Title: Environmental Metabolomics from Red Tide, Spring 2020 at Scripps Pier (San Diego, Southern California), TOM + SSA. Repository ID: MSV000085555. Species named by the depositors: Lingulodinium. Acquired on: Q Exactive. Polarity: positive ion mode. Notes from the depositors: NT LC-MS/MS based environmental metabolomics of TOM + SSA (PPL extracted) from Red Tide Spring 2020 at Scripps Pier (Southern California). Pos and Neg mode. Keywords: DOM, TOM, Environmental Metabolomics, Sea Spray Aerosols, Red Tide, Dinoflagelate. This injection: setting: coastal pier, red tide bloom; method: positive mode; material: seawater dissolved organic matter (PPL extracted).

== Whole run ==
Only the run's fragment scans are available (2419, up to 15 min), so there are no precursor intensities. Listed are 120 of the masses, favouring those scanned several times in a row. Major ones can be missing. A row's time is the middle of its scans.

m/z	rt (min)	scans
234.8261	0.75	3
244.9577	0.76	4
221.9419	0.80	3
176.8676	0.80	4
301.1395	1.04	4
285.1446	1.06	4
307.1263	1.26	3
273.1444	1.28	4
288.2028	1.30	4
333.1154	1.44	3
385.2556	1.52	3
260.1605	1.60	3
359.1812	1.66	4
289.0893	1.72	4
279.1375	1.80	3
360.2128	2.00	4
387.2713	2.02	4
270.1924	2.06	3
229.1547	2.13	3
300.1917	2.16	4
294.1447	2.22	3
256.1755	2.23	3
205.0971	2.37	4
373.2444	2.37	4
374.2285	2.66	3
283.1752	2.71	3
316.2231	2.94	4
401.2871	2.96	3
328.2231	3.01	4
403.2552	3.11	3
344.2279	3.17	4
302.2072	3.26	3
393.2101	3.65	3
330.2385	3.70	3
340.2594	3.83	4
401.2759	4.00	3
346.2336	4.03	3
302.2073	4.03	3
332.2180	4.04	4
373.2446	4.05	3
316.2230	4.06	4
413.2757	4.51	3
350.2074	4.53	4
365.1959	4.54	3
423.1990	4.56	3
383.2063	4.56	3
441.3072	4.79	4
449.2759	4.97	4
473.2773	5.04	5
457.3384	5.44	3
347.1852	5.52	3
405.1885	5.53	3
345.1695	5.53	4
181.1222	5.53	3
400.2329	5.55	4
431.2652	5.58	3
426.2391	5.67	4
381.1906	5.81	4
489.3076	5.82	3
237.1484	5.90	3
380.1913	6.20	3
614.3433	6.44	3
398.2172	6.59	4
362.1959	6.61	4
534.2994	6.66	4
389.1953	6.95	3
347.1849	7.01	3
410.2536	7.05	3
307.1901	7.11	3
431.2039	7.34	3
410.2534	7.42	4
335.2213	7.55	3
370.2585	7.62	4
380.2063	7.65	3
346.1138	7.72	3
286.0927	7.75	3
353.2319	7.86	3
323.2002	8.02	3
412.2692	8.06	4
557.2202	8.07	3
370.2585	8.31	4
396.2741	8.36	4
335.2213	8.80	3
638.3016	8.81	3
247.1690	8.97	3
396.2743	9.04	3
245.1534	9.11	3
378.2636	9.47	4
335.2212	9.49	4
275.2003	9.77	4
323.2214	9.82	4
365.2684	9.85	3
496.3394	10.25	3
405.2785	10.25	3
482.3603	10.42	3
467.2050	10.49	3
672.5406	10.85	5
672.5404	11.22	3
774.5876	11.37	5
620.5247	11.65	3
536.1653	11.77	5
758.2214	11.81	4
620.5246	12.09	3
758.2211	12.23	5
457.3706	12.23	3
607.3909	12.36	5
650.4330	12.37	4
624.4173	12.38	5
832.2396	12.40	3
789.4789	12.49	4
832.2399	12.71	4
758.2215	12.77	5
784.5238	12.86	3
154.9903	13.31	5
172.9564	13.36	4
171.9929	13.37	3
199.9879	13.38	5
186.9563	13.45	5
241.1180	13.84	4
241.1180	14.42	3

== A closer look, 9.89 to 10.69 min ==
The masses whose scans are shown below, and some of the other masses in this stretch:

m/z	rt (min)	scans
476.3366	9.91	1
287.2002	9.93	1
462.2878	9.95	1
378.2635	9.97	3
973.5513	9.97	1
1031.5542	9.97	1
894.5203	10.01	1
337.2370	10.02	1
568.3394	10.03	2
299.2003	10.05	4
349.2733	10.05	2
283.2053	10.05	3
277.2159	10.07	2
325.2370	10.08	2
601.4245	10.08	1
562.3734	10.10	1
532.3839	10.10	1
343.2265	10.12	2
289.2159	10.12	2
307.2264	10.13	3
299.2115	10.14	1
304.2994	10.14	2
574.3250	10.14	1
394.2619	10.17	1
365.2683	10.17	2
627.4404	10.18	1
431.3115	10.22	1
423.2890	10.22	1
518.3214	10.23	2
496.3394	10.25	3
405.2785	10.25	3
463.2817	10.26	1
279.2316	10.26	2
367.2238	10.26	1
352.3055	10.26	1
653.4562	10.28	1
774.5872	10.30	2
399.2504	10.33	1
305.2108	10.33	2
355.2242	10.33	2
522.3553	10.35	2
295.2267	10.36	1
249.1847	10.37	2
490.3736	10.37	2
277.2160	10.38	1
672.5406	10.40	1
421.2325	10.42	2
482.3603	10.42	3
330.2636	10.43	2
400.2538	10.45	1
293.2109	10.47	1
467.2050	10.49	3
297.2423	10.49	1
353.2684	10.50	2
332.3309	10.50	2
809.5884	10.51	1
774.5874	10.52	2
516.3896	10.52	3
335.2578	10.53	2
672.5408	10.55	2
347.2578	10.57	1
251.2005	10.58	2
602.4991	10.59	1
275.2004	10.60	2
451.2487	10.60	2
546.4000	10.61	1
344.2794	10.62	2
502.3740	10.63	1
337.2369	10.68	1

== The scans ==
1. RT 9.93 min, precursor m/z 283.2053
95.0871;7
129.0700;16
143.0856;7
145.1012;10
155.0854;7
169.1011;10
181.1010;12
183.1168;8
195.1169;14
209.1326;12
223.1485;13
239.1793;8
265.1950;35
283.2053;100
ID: Composition C20H27O+; not identified further. (p = 0.99).
Peak assignments:
  129.0700 C10H9+
  143.0856 C11H11+
  145.1012 C11H13+
  155.0854 C12H11+
  169.1011 C13H13+
  181.1010 C14H13+
  183.1168 C14H15+
  195.1169 C15H15+ (loss of C5H12O)
  209.1326 C16H17+ (loss of C4H10O)
  223.1485 C17H19+ (loss of C3H8O)
  239.1793 C18H23+ (loss of C2H4O)
  265.1950 C20H25+ (loss of H2O)
  283.2053 C20H27O+ precursor

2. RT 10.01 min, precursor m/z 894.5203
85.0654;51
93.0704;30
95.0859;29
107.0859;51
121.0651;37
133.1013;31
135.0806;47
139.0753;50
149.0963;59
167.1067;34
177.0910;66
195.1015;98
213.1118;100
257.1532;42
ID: C47H76NO15+; most likely C47H72O15 as [M+NH4]+. No structure assigned. (p = 0.99).
Peak assignments:
  85.0654 C5H9O+
  93.0704 C7H9+
  95.0859 C7H11+
  107.0859 C8H11+
  121.0651 C8H9O+
  133.1013 C10H13+
  135.0806 C9H11O+
  139.0753 C8H11O2+
  149.0963 C10H13O+
  167.1067 C10H15O2+
  177.0910 C11H13O2+
  195.1015 C11H15O3+
  213.1118 C11H17O4+
  257.1532 C17H21O2+

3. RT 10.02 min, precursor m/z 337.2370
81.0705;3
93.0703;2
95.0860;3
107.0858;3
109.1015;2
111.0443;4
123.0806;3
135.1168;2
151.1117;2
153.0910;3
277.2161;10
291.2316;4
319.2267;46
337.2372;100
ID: Composition C20H33O4+; not identified further. (p = 1.00).
Peak assignments:
  81.0705 C6H9+
  93.0703 C7H9+
  95.0860 C7H11+
  107.0858 C8H11+
  109.1015 C8H13+
  111.0443 C6H7O2+
  123.0806 C8H11O+
  135.1168 C10H15+
  151.1117 C10H15O+
  153.0910 C9H13O2+
  277.2161 C18H29O2+ (loss of C2H4O2)
  291.2316 C19H31O2+ (loss of CH2O2)
  319.2267 C20H31O3+ (loss of H2O)
  337.2372 C20H33O4+ precursor

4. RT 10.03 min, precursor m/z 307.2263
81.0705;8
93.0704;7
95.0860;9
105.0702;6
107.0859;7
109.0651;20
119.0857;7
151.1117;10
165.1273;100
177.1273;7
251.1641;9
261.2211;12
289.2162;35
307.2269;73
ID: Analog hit: FA 18:3;O | [M+H-H2O]+ | delta +30.0106 | +CH2O. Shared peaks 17, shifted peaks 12. Ion formula C19H31O3+. The formula is firmer than the structure.
Peak assignments:
  81.0705 C6H9+
  93.0704 C7H9+
  95.0860 C7H11+
  105.0702 C8H9+
  107.0859 C8H11+
  109.0651 C7H9O+
  119.0857 C9H11+
  151.1117 C10H15O+
  165.1273 C11H17O+
  177.1273 C12H17O+
  251.1641 C15H23O3+ (loss of C4H8)
  261.2211 C18H29O+ (loss of CH2O2)
  289.2162 C19H29O2+ (loss of H2O)
  307.2269 C19H31O3+ precursor

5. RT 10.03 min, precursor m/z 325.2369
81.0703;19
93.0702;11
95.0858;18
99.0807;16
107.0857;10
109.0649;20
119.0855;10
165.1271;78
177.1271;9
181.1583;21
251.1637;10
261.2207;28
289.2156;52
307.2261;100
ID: C19H33O4+; most likely C19H32O4 as [M+H]+. No structure assigned. (p = 0.95).
Peak assignments:
  81.0703 C6H9+
  93.0702 C7H9+
  95.0858 C7H11+
  99.0807 C6H11O+
  107.0857 C8H11+
  109.0649 C7H9O+
  119.0855 C9H11+
  165.1271 C11H17O+
  177.1271 C12H17O+
  181.1583 C12H21O+
  251.1637 C15H23O3+ (loss of C4H10O)
  261.2207 C18H29O+ (loss of CH2O2 + H2O)
  289.2156 C19H29O2+ (loss of 2 H2O)

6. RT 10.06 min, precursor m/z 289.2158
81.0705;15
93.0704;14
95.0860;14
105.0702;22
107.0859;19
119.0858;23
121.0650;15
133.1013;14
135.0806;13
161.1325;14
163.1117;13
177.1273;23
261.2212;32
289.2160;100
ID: Comes out with scan 5, and together they fit one molecule, C19H32O4, as [M+H]+ there and [M+H-2H2O]+ here. That would make the ion C19H29O2+.
Peak assignments:
  81.0705 C6H9+
  93.0704 C7H9+
  95.0860 C7H11+
  105.0702 C8H9+
  107.0859 C8H11+
  119.0858 C9H11+
  121.0650 C8H9O+
  133.1013 C10H13+
  135.0806 C9H11O+
  161.1325 C12H17+
  163.1117 C11H15O+
  177.1273 C12H17O+
  261.2212 C18H29O+ (loss of CO)
  289.2160 C19H29O2+ precursor

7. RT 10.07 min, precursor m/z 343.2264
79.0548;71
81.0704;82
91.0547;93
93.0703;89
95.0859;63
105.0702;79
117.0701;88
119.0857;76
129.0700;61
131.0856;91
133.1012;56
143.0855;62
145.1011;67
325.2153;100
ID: Composition C22H31O3+; not identified further. (p = 1.00).
Candidates for C22H32O4 [M+H-H2O]+, with the chance of each:
  Iloprost, CC#CCC(C)C(O)C=CC1C(O)CC2CC(=CCCCC(=O)O)CC21 14%
  something else 86%
Peak assignments:
  79.0548 C6H7+
  81.0704 C6H9+
  91.0547 C7H7+
  93.0703 C7H9+
  95.0859 C7H11+
  105.0702 C8H9+
  117.0701 C9H9+
  119.0857 C9H11+
  129.0700 C10H9+
  131.0856 C10H11+
  133.1012 C10H13+
  143.0855 C11H11+
  145.1011 C11H13+

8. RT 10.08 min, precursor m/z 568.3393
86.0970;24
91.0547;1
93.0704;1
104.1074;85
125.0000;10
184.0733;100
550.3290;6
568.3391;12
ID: LPC 22:6, C30H50NO7P, [M+H]+; lysophosphatidylcholine by its class-specific fragments.
Peak assignments:
  86.0970 C5H12N+
  104.1074 C5H14NO+
  125.0000 C2H6O4P+
  184.0733 C5H15NO4P+
  550.3290 C30H49NO6P+ (loss of H2O)
  568.3391 C30H51NO7P+ precursor

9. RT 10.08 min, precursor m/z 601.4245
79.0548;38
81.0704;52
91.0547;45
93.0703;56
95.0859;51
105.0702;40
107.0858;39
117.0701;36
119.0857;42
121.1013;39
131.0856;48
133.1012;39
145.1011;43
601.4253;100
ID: Composition C40H57O4+; not identified further. (p = 0.95).
Peak assignments:
  79.0548 C6H7+
  81.0704 C6H9+
  91.0547 C7H7+
  93.0703 C7H9+
  95.0859 C7H11+
  105.0702 C8H9+
  107.0858 C8H11+
  117.0701 C9H9+
  119.0857 C9H11+
  121.1013 C9H13+
  131.0856 C10H11+
  133.1012 C10H13+
  145.1011 C11H13+
  601.4253 C40H57O4+ precursor

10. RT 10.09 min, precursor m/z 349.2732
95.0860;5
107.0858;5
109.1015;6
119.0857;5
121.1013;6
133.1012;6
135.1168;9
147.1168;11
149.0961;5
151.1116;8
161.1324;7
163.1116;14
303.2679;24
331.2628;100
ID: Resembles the [M+H-H2O]+ spectrum of Prostaglandin A1 (CCCCCC(O)C=CC1C=CC(=O)C1CCCCCCC(=O)O, m/z 319.2268); the precursor differs by +C2H6. 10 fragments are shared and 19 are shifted. That gives C22H37O3+. Treat the relationship as a lead only.
Peak assignments:
  95.0860 C7H11+
  107.0858 C8H11+
  109.1015 C8H13+
  119.0857 C9H11+
  121.1013 C9H13+
  133.1012 C10H13+
  135.1168 C10H15+
  147.1168 C11H15+
  151.1116 C10H15O+
  161.1324 C12H17+
  163.1116 C11H15O+
  303.2679 C21H35O+ (loss of CH2O2)
  331.2628 C22H35O2+ (loss of H2O)

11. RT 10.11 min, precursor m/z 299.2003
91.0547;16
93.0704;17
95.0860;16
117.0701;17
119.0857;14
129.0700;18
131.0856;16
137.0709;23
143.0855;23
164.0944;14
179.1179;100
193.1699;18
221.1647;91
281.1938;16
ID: Composition C20H27O2+; not identified further.

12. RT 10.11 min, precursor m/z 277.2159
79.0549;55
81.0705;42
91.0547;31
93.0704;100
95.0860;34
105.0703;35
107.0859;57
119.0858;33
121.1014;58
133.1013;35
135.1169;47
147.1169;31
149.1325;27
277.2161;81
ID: Composition C18H29O2+; not identified further. (p = 1.00).
Peak assignments:
  79.0549 C6H7+
  81.0705 C6H9+
  91.0547 C7H7+
  93.0704 C7H9+
  95.0860 C7H11+
  105.0703 C8H9+
  107.0859 C8H11+
  119.0858 C9H11+
  121.1014 C9H13+
  133.1013 C10H13+
  135.1169 C10H15+
  147.1169 C11H15+
  149.1325 C11H17+
  277.2161 C18H29O2+ precursor

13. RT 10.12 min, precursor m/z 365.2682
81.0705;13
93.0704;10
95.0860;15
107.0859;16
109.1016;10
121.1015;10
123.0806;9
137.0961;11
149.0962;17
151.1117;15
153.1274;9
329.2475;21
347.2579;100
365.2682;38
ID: C22H37O4+; most likely C22H36O4 as [M+H]+. No structure assigned. (p = 0.72).
Peak assignments:
  81.0705 C6H9+
  93.0704 C7H9+
  95.0860 C7H11+
  107.0859 C8H11+
  109.1016 C8H13+
  121.1015 C9H13+
  123.0806 C8H11O+
  137.0961 C9H13O+
  149.0962 C10H13O+
  151.1117 C10H15O+
  153.1274 C10H17O+
  329.2475 C22H33O2+ (loss of 2 H2O)
  347.2579 C22H35O3+ (loss of H2O)
  365.2682 C22H37O4+ precursor

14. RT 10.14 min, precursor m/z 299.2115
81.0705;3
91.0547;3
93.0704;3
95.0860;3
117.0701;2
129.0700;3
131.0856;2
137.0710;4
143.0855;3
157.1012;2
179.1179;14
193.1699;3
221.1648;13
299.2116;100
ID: C19H27N2O+; most likely C19H26N2O as [M+H]+. No structure assigned. (p = 0.95). Likely class: Diazines.
Peak assignments:
  81.0705 C6H9+
  91.0547 C7H7+
  93.0704 C7H9+
  95.0860 C7H11+
  117.0701 C9H9+
  129.0700 C10H9+
  131.0856 C10H11+
  137.0710 C7H9N2O+
  143.0855 C11H11+
  157.1012 C12H13+
  179.1179 C10H15N2O+
  193.1699 C12H21N2+
  221.1648 C13H21N2O+ (loss of C6H6)
  299.2116 C19H27N2O+ precursor

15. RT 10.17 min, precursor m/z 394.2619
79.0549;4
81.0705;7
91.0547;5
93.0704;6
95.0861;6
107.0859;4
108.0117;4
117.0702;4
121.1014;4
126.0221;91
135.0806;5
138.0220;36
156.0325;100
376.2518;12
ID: C19H40NO5S+; most likely C19H39NO5S as [M+H]+. No structure assigned. (p = 0.96). Likely class: Fatty Acyls.
Candidates for C19H39NO5S [M+H]+, with the chance of each:
  CCCCCCCCCCCCCCCC(=O)N(CO)CCS(=O)(=O)O (in silico) 17%
  something else 83%
Peak assignments:
  79.0549 C6H7+
  81.0705 C6H9+
  91.0547 C7H7+
  93.0704 C7H9+
  95.0861 C7H11+
  107.0859 C8H11+
  108.0117 C2H6NO2S+
  117.0702 C9H9+
  121.1014 C9H13+
  126.0221 C2H8NO3S+
  135.0806 C9H11O+
  138.0220 C3H8NO3S+
  156.0325 C3H10NO4S+
  376.2518 C19H38NO4S+ (loss of H2O)

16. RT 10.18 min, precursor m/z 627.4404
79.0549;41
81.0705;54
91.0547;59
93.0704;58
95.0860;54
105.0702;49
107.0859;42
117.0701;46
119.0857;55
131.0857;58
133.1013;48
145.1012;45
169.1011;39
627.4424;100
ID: Ion formula probably C42H59O4+. (p = 0.81).
Peak assignments:
  79.0549 C6H7+
  81.0705 C6H9+
  91.0547 C7H7+
  93.0704 C7H9+
  95.0860 C7H11+
  105.0702 C8H9+
  107.0859 C8H11+
  117.0701 C9H9+
  119.0857 C9H11+
  131.0857 C10H11+
  133.1013 C10H13+
  145.1012 C11H13+
  169.1011 C13H13+
  627.4424 C42H59O4+ precursor

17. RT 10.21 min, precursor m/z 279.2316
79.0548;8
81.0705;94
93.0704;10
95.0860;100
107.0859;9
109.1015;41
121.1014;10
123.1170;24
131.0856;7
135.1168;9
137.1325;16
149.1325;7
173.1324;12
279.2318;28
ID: C18H30O2, seen as [M+H]+: FA 18:3. (fatty acid).
Peak assignments:
  79.0548 C6H7+
  81.0705 C6H9+
  93.0704 C7H9+
  95.0860 C7H11+
  107.0859 C8H11+
  109.1015 C8H13+
  121.1014 C9H13+
  123.1170 C9H15+
  131.0856 C10H11+
  135.1168 C10H15+
  137.1325 C10H17+
  149.1325 C11H17+
  279.2318 C18H31O2+ precursor

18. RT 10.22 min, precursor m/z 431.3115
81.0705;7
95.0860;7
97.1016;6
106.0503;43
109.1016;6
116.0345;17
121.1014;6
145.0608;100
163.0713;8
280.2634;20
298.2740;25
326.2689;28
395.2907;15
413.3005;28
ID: C22H43N2O6+; most likely C22H42N2O6 as [M+H]+. No structure assigned. (p = 0.98). Likely class: Carboxylic acids and derivatives.
Peak assignments:
  81.0705 C6H9+
  95.0860 C7H11+
  97.1016 C7H13+
  106.0503 C3H8NO3+
  109.1016 C8H13+
  116.0345 C4H6NO3+
  121.1014 C9H13+
  145.0608 C5H9N2O3+
  163.0713 C5H11N2O4+
  280.2634 C18H34NO+
  298.2740 C18H36NO2+
  326.2689 C19H36NO3+
  395.2907 C22H39N2O4+ (loss of 2 H2O)
  413.3005 C22H41N2O5+ (loss of H2O)

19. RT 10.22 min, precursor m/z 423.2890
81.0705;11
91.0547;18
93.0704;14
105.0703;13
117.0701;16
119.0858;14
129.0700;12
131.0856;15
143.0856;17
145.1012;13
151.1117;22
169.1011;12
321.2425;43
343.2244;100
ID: Ion formula probably C28H39O3+. (p = 0.83).
Peak assignments:
  81.0705 C6H9+
  91.0547 C7H7+
  93.0704 C7H9+
  105.0703 C8H9+
  117.0701 C9H9+
  119.0858 C9H11+
  129.0700 C10H9+
  131.0856 C10H11+
  143.0856 C11H11+
  145.1012 C11H13+
  151.1117 C10H15O+
  169.1011 C13H13+
  321.2425 C20H33O3+

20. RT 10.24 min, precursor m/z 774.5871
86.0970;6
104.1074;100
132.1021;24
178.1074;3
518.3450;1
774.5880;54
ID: Ion formula probably C46H80NO8+.
Peak assignments:
  86.0970 C5H12N+
  104.1074 C5H14NO+
  132.1021 C6H14NO2+
  774.5880 C46H80NO8+ precursor

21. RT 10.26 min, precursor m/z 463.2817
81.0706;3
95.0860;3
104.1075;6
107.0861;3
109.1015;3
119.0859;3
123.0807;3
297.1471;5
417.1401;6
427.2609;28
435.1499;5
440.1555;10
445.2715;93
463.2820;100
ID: Mass differences fit H2O to 445.2715, 2 H2O to 427.2609. Tentative formulas, best first: C23H44O7P+ 0.65; C28H40NaO4+ 0.23. Top candidate: [M+H]+ of C23H43O7P. If C23H44O7P+: fragment formulas: 445.2715 C23H42O6P+, 427.2609 C23H40O5P+, 297.1471 C12H26O6P+. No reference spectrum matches.

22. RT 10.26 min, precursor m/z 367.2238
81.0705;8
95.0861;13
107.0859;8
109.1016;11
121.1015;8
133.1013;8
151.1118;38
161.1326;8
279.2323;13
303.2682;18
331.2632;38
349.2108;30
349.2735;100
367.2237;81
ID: Small ions: 161.1326 C12H17+, 151.1118 C10H15O+, 133.1013 C10H13+, 121.1015 C9H13+, 109.1016 C8H13+, 107.0859 C8H11+, 95.0861 C7H11+. No formula scored well. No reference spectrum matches.

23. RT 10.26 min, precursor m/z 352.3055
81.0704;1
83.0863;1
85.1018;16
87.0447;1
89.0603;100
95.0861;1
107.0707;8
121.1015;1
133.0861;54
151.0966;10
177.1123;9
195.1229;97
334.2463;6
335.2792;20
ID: C18H42NO5+; most likely C18H38O5 as [M+NH4]+. No structure assigned. (p = 0.98). Likely class: Organooxygen compounds.
Candidates for C18H38O5 [M+NH4]+, with the chance of each:
  2-[2-[2-(2-decoxyethoxy)ethoxy]ethoxy]ethanol, CCCCCCCCCCOCCOCCOCCOCCO 37%
  2-[2-[2-[2-(8-methylnonoxy)ethoxy]ethoxy]ethoxy]ethanol, CC(C)CCCCCCCOCCOCCOCCOCCO 5%
  something else 58%
Peak assignments:
  85.1018 C6H13+
  107.0707 C4H11O3+
  151.0966 C6H15O4+
  195.1229 C8H19O5+
  335.2792 C18H39O5+ (loss of NH3)

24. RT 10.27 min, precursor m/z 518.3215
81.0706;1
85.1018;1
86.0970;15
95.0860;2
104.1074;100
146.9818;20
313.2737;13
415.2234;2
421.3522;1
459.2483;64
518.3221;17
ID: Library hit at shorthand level: LPC 16:0 | C24H50NO7P | [M+Na]+. Branching and the place of the chain on the backbone are not determined. Class: lysophosphatidylcholine.
Peak assignments:
  81.0706 C6H9+
  85.1018 C6H13+
  86.0970 C5H12N+
  95.0860 C7H11+
  104.1074 C5H14NO+
  146.9818 C2H5NaO4P+
  313.2737 C19H37O3+
  415.2234 C19H37NaO6P+
  459.2483 C21H41NaO7P+ (loss of C3H9N)
  518.3221 C24H50NNaO7P+ precursor

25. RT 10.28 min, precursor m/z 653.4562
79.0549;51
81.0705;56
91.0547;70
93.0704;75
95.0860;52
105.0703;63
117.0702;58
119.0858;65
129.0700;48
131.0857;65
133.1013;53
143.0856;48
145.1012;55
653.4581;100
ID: Tentative formulas, best first: C44H61O4+ 0.70. Top candidate: [M+H]+ of C44H60O4. If C44H61O4+: assigned product ions: 145.1012 C11H13+, 143.0856 C11H11+, 133.1013 C10H13+, 131.0857 C10H11+, 129.0700 C10H9+, 119.0858 C9H11+, 117.0702 C9H9+, 105.0703 C8H9+, 95.0860 C7H11+, 93.0704 C7H9+, 91.0547 C7H7+, 81.0705 C6H9+, 79.0549 C6H7+. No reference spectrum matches.

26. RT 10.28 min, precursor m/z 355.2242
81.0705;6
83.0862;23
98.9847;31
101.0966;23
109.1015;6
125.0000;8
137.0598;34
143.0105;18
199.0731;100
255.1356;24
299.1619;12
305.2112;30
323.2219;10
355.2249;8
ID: C16H36O6P+; most likely C16H35O6P as [M+H]+. No structure assigned. (p = 0.95). Likely class: Organic phosphoric acids and derivatives.
Candidates for C16H35O6P [M+H]+, with the chance of each:
  CCCCOCCOP(=O)(OCCCC)OCCOCCCC (in silico) 22%
  something else 78%
Peak assignments:
  81.0705 C6H9+
  83.0862 C6H11+
  98.9847 H4O4P+
  101.0966 C6H13O+
  109.1015 C8H13+
  125.0000 C2H6O4P+
  137.0598 C8H9O2+
  143.0105 C2H8O5P+
  199.0731 C6H16O5P+
  255.1356 C10H24O5P+
  299.1619 C12H28O6P+ (loss of C4H8)
  355.2249 C16H36O6P+ precursor

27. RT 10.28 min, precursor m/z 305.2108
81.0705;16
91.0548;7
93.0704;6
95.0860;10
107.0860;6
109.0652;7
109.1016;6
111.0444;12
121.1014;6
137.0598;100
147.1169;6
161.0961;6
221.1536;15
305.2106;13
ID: Composition C19H29O3+; not identified further. (p = 0.98).
Peak assignments:
  81.0705 C6H9+
  91.0548 C7H7+
  93.0704 C7H9+
  95.0860 C7H11+
  107.0860 C8H11+
  109.0652 C7H9O+
  109.1016 C8H13+
  111.0444 C6H7O2+
  121.1014 C9H13+
  137.0598 C8H9O2+
  147.1169 C11H15+
  161.0961 C11H13O+
  221.1536 C14H21O2+ (loss of C5H8O)
  305.2106 C19H29O3+ precursor

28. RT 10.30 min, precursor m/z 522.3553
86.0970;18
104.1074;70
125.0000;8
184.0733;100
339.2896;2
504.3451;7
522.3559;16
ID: Level 3: LPC 18:1 | C26H52NO7P | [M+H]+.
Peak assignments:
  86.0970 C5H12N+
  104.1074 C5H14NO+
  125.0000 C2H6O4P+
  184.0733 C5H15NO4P+
  504.3451 C26H51NO6P+ (loss of H2O)
  522.3559 C26H53NO7P+ precursor

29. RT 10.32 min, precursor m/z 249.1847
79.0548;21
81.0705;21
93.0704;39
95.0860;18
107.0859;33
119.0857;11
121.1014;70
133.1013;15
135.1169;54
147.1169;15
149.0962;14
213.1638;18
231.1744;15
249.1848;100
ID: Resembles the [M+H-H2O]+ spectrum of FA 18:3;O (m/z 277.2162); the precursor differs by -C2H4. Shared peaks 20, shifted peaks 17. Ion formula C16H25O2+.
Peak assignments:
  79.0548 C6H7+
  81.0705 C6H9+
  93.0704 C7H9+
  95.0860 C7H11+
  107.0859 C8H11+
  119.0857 C9H11+
  121.1014 C9H13+
  133.1013 C10H13+
  135.1169 C10H15+
  147.1169 C11H15+
  149.0962 C10H13O+
  213.1638 C16H21+ (loss of 2 H2O)
  231.1744 C16H23O+ (loss of H2O)
  249.1848 C16H25O2+ precursor

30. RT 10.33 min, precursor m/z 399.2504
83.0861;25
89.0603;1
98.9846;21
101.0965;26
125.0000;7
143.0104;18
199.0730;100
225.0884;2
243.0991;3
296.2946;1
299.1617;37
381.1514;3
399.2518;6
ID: Neutral formula C18H39O7P ([M+H]+); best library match Tri(butoxyethyl)phosphate, SMILES CCCCOCCOP(=O)(OCCOCCCC)OCCOCCCC. (Organic acids and derivatives / Organic phosphoric acids and derivatives).
Peak assignments:
  83.0861 C6H11+
  98.9846 H4O4P+
  101.0965 C6H13O+ (piece *CCOCCCC)
  125.0000 C2H6O4P+
  143.0104 C2H8O5P+
  199.0730 C6H16O5P+
  225.0884 C8H18O5P+
  243.0991 C8H20O6P+
  299.1617 C12H28O6P+ (piece *OP(=O)(OCCOCCCC)OCCOCCCC)
  399.2518 C18H40O7P+ precursor

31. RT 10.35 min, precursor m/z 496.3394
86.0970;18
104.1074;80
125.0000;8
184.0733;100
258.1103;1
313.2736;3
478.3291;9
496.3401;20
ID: Appears at about the same time as scan 24, and together they fit one molecule, C24H50NO7P, as [M+Na]+ there and [M+H]+ here. Fragments are those of a lysophosphatidylcholine. Mass fits LPC 16:0, C24H50NO7P, as [M+H]+.
Peak assignments:
  86.0970 C5H12N+
  104.1074 C5H14NO+
  125.0000 C2H6O4P+
  184.0733 C5H15NO4P+
  478.3291 C24H49NO6P+ (loss of H2O)
  496.3401 C24H51NO7P+ precursor

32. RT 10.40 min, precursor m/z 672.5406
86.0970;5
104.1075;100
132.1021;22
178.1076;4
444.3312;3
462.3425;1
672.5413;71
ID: C38H74NO8+; most likely C38H73NO8 as [M+H]+. No structure assigned. (p = 0.99). Likely class: Glycerolipids.
Peak assignments:
  86.0970 C5H12N+
  104.1075 C5H14NO+
  132.1021 C6H14NO2+
  672.5413 C38H74NO8+ precursor

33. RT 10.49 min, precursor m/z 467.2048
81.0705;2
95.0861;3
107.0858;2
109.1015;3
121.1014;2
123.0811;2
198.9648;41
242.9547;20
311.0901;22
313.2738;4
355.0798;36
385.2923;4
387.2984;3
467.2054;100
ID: Small ions: 123.0811 C8H11O+, 121.1014 C9H13+, 109.1015 C8H13+, 95.0861 C7H11+, 81.0705 C6H9+. No formula scored well. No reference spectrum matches.

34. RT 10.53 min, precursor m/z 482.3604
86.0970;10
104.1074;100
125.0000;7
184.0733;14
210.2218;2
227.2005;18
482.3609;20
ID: C24H53NO6P+; most likely C24H52NO6P as [M+H]+. No structure assigned. (p = 0.86). Likely class: Glycerophospholipids.
Peak assignments:
  86.0970 C5H12N+
  104.1074 C5H14NO+
  125.0000 C2H6O4P+
  184.0733 C5H15NO4P+
  227.2005 C14H27O2+
  482.3609 C24H53NO6P+ precursor

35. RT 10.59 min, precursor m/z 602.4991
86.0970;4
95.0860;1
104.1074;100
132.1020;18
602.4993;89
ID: Ion formula probably C34H68NO7+. (p = 0.67).
Candidates for C34H67NO7 [M+H]+, with the chance of each:
  CCCCCCCCCCCCCCCCCCCCCCCC(=O)OCC(O)COC(OCC[N+](C)(C)C)C(=O)[O-] 32%
  something else 68%
Peak assignments:
  104.1074 C5H14NO+
  132.1020 C6H14NO2+
  602.4993 C34H68NO7+ precursor

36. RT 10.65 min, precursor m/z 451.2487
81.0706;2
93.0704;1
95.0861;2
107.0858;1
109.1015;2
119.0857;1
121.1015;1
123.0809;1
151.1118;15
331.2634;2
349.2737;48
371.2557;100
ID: Small ions: 151.1118 C10H15O+. Tentative formulas, best first: C23H40NaO5S+ 0.25. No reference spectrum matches.

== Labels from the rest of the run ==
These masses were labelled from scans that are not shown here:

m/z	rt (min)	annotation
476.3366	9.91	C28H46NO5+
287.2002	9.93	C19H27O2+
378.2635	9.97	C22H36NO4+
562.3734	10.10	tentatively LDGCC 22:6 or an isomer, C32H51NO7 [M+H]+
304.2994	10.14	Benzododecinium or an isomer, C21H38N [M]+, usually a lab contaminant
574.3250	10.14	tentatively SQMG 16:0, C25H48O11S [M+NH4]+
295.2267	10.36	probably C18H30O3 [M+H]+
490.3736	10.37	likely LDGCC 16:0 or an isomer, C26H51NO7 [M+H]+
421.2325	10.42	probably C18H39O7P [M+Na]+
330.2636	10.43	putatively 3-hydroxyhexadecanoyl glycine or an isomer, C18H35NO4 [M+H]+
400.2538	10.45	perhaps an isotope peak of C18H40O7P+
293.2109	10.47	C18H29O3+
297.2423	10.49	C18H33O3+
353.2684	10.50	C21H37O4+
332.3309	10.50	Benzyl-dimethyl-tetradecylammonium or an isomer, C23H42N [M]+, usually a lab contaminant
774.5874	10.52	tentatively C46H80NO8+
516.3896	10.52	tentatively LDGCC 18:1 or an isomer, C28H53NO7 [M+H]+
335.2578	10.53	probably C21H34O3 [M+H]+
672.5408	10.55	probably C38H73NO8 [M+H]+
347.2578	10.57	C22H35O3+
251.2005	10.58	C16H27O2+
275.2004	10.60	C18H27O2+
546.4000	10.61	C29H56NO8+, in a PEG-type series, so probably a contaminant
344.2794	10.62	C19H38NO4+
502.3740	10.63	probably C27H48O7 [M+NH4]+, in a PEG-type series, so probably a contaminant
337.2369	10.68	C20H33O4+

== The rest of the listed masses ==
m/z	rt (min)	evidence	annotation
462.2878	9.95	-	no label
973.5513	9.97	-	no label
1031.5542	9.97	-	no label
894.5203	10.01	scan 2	probably C47H72O15 [M+NH4]+
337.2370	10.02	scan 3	C20H33O4+
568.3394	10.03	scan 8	LPC 22:6, C30H50NO7P [M+H]+
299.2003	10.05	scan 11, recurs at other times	probably C20H27O2+ (perhaps background, or a peak's tail)
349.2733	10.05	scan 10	C22H37O3+
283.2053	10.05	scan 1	C20H27O+
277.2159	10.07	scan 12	C18H29O2+
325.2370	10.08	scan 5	probably C19H32O4 [M+H]+
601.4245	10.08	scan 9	C40H57O4+
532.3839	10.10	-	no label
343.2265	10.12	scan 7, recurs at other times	C22H31O3+ (perhaps background, or a peak's tail)
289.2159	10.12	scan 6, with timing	probably [M+H-2H2O]+ of the molecule that gives 325.2370 (C19H32O4)
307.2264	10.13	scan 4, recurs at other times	C19H31O3+ (perhaps background, or a peak's tail)
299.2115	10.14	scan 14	probably C19H26N2O [M+H]+
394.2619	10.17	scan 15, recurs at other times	probably C19H39NO5S [M+H]+ (perhaps background, or a peak's tail)
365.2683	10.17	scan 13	probably C22H36O4 [M+H]+
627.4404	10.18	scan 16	tentatively C42H59O4+
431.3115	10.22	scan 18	probably C22H42N2O6 [M+H]+
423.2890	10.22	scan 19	tentatively C28H39O3+
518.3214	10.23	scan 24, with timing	probably [M+Na]+ of the molecule that gives 496.3394 (LPC 16:0)
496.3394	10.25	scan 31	LPC 16:0, C24H50NO7P [M+H]+
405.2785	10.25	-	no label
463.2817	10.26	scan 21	no label
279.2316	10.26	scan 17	putatively FA 18:3, C18H30O2 [M+H]+
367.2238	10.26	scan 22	no label
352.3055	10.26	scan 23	probably C18H38O5 [M+NH4]+
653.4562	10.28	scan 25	no label
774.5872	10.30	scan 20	tentatively C46H80NO8+
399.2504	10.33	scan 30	putatively Tri(butoxyethyl)phosphate, C18H39O7P [M+H]+, usually a lab contaminant
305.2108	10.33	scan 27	C19H29O3+
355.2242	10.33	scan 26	probably C16H35O6P [M+H]+
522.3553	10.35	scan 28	LPC 18:1, C26H52NO7P [M+H]+
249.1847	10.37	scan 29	C16H25O2+
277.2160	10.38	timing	probably [M+H-H2O]+ of the molecule that gives 295.2267 (C18H30O3)
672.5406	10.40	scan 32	probably C38H73NO8 [M+H]+
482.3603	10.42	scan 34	probably C24H52NO6P [M+H]+
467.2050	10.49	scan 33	no label
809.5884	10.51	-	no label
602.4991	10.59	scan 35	tentatively C34H68NO7+
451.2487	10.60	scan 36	no label

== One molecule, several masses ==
- At 10.08 min, 2 masses probably come from one molecule, C19H32O4: 325.2370 [M+H]+ and 289.2159 [M+H-2H2O]+.
- At 10.25 min, 2 masses probably come from one molecule, LPC 16:0 (C24H50NO7P): 496.3394 [M+H]+ and 518.3214 [M+Na]+.
- At 10.36 min, 2 masses probably come from one molecule, C18H30O3: 295.2267 [M+H]+ and 277.2160 [M+H-H2O]+.